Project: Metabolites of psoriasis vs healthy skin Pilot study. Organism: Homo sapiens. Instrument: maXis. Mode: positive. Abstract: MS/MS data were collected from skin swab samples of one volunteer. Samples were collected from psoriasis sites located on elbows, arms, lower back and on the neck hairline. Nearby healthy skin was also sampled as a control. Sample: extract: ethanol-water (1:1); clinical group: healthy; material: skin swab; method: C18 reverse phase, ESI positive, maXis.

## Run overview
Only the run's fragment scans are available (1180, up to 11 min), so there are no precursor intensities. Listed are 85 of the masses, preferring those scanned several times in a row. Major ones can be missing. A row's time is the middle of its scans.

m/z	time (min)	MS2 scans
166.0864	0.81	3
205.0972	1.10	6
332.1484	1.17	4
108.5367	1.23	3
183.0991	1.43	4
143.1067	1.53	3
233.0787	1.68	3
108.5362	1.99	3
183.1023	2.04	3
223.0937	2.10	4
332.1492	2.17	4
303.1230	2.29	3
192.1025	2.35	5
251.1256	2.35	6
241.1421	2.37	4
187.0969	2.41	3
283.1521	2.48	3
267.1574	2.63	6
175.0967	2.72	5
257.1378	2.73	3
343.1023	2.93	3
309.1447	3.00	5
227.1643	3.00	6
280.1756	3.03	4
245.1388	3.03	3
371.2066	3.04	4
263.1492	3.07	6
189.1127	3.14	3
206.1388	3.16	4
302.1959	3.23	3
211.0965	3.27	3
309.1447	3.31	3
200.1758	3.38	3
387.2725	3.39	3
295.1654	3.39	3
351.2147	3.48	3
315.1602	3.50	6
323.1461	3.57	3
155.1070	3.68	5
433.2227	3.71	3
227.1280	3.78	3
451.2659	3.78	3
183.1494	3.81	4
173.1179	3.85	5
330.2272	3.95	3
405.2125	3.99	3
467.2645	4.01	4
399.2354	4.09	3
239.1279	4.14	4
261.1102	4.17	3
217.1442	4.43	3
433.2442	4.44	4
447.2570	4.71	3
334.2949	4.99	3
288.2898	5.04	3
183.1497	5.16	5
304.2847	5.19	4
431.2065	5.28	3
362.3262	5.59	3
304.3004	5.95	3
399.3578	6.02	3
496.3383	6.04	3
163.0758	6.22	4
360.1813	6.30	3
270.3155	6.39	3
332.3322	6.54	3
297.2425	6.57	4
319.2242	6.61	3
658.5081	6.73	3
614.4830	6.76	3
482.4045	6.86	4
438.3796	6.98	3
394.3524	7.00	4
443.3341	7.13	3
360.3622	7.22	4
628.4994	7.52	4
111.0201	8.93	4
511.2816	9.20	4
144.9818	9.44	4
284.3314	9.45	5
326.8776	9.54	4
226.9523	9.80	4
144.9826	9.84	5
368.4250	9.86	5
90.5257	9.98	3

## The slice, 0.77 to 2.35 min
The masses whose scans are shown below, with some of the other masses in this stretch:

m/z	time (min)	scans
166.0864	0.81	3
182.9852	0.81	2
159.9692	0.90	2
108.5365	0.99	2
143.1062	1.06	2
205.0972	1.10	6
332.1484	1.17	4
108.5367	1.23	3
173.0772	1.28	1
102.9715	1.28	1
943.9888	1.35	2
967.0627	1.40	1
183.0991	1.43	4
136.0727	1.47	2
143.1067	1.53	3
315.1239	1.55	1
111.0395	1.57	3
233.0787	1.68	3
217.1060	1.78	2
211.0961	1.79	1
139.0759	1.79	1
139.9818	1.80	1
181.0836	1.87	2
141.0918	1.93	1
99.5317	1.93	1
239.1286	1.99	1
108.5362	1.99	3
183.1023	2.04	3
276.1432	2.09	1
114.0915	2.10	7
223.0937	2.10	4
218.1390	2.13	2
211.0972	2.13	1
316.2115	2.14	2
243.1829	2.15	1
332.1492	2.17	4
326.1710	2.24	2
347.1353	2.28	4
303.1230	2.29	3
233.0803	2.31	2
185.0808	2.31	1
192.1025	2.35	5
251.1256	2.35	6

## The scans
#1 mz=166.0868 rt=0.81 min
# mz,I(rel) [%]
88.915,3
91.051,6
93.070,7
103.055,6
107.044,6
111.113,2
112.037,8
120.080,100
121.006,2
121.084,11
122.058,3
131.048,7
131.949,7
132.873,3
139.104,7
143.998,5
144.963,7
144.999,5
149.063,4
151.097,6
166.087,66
Composition C9H12NO2+; not identified further.
Fragment ions: 93.070 = C7H9+ (C2H3NO2 lost) | 103.055 = C8H7+ (CH5NO2 lost) | 120.080 = C8H10N+ (CH2O2 lost) | 131.048 = C9H7O+ (H2O + NH3 lost) | 166.087 = C9H12NO2+ (precursor)
Chance of each structure: 24% Cinnamic acid, O=C(O)C=Cc1ccccc1 as [M+NH4]+ | 15% Phenylalanine, NC(Cc1ccccc1)C(=O)O as [M+H]+ | 61% not listed

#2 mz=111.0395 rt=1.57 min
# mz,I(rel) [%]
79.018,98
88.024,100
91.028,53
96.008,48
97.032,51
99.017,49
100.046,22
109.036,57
Formula: undetermined. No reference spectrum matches.

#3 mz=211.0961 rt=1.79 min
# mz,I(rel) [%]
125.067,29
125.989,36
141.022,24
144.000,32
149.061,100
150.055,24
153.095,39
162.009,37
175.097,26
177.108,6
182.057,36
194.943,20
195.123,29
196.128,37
Tentative composition C11H15O4+. This scan alone may not settle the call. Some main peaks are unassigned, so the spectrum may be mixed.

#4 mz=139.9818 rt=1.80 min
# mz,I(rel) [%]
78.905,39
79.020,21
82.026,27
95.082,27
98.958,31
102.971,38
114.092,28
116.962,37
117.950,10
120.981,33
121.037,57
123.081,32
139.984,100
Formula: undetermined. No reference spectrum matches.

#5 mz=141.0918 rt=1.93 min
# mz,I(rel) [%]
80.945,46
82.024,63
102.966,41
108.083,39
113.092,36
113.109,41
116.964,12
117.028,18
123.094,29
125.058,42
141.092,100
Tentative composition C8H13O2+. This scan alone may not settle the call. Some main peaks are unassigned, so the spectrum may be mixed.

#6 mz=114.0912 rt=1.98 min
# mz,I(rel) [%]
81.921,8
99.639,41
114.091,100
Composition C6H12NO+; not identified further. This scan alone may not settle the call.

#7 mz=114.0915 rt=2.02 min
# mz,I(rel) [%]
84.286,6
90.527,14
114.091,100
Composition C6H12NO+; not identified further. This scan alone may not settle the call.

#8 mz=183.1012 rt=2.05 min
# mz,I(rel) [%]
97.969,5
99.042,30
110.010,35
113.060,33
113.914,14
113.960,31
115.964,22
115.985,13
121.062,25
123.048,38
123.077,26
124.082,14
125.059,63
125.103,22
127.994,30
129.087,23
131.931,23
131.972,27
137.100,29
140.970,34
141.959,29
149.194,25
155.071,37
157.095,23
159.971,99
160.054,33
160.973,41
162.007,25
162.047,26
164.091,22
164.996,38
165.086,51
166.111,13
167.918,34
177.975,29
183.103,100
Losses from the precursor: C2H4 to 155.071. By mass alone: 155.071 C8H11O3+, 113.060 C6H9O2+. Formula: undetermined. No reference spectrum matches.

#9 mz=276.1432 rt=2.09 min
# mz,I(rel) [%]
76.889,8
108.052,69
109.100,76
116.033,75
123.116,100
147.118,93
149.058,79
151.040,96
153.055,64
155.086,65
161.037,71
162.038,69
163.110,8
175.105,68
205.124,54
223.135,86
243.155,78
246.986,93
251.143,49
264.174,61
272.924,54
By mass alone: 155.086 C12H11+, 109.100 C8H13+. Formula: undetermined. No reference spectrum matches.

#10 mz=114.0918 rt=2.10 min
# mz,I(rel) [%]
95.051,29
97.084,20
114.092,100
Tentative composition C6H12NO+. This scan alone may not settle the call.

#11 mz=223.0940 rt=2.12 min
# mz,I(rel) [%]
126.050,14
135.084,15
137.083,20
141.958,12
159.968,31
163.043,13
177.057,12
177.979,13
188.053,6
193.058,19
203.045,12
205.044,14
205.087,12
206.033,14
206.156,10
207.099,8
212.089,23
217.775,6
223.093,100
Tentative composition C10H16NaO4+. This ion alone may not settle the call. Some main peaks are unassigned, so the spectrum may be mixed.

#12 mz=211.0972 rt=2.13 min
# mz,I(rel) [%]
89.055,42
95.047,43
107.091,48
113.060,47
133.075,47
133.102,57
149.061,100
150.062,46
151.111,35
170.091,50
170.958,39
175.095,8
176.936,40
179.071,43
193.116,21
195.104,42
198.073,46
Tentative composition C11H15O4+. This scan alone may not settle the call. Some main peaks are unassigned, so the spectrum may be mixed.

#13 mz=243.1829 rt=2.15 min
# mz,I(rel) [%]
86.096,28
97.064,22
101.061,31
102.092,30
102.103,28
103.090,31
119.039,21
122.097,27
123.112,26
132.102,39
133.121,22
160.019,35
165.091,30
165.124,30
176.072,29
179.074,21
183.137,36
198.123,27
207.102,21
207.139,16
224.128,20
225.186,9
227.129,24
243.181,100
Possibly a dimer of the ion at 122.097. By mass alone: 132.102 C6H14NO2+, 102.103 C4H12N3+, 102.092 C5H12NO+. Formula: undetermined. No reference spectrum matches.

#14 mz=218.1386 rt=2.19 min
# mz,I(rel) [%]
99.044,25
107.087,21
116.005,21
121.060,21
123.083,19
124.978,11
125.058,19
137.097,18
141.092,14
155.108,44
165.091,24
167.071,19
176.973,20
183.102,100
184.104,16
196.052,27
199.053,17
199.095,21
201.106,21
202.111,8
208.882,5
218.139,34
Composition C10H20NO4+; not identified further.

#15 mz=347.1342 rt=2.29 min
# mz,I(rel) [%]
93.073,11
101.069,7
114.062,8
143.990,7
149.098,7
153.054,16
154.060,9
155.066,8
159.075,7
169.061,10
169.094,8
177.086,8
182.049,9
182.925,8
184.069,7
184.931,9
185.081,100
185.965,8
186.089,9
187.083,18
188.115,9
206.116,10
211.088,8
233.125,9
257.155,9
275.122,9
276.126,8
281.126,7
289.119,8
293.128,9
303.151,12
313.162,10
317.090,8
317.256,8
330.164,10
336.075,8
Composition C15H23O9+; not identified further.
Fragment ions: 153.054 = C8H9O3+ | 185.081 = C9H13O4+

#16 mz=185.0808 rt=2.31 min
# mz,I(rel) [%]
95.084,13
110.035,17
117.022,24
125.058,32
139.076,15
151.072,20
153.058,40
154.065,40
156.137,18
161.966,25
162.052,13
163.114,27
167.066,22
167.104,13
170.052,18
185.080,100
Likely formula C9H12O4 ([M+H]+, ion C9H13O4+). Some main peaks are unassigned, so the spectrum may be mixed.

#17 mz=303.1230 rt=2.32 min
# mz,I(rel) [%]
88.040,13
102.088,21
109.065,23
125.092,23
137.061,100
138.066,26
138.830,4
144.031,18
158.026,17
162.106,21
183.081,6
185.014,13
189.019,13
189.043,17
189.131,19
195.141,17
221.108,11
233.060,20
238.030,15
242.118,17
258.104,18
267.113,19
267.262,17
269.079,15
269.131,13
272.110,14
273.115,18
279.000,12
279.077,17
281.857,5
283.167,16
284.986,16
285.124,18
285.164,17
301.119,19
Tentative composition C17H19O5+. Some main peaks are unassigned, so the spectrum may be mixed.

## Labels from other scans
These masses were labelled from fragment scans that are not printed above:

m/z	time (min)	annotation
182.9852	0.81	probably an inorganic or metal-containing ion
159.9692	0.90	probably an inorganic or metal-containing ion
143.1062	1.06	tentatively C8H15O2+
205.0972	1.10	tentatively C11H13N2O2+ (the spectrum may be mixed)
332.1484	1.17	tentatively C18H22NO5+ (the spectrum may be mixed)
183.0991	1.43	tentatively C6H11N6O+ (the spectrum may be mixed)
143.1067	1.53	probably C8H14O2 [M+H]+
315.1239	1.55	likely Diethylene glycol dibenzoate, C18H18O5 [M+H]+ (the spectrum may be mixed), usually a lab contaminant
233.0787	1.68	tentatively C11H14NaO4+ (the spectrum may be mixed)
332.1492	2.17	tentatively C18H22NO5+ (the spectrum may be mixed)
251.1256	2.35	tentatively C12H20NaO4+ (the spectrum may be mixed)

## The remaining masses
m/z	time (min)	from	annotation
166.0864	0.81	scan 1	C9H12NO2+
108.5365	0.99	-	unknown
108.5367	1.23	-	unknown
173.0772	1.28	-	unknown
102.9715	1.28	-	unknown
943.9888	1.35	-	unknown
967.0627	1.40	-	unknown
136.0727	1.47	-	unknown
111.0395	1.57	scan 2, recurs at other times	unknown (perhaps background, or a peak's tail)
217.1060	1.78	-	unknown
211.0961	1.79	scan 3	tentatively C11H15O4+ (the spectrum may be mixed)
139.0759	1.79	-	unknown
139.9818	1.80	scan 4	unknown
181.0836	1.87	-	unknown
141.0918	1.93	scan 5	tentatively C8H13O2+ (the spectrum may be mixed)
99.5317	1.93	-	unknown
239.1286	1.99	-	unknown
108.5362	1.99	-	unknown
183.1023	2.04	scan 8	unknown
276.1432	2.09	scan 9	unknown
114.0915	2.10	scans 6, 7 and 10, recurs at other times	probably C6H12NO+ (perhaps background, or a peak's tail)
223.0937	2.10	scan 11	tentatively C10H16NaO4+ (the spectrum may be mixed)
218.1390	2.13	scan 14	probably C10H20NO4+
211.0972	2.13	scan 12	tentatively C11H15O4+ (the spectrum may be mixed)
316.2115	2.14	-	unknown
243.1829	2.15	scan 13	unknown
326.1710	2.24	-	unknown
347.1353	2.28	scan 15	C15H23O9+
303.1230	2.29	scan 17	tentatively C17H19O5+ (the spectrum may be mixed)
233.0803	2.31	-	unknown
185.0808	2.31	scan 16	probably C9H12O4 [M+H]+ (the spectrum may be mixed)
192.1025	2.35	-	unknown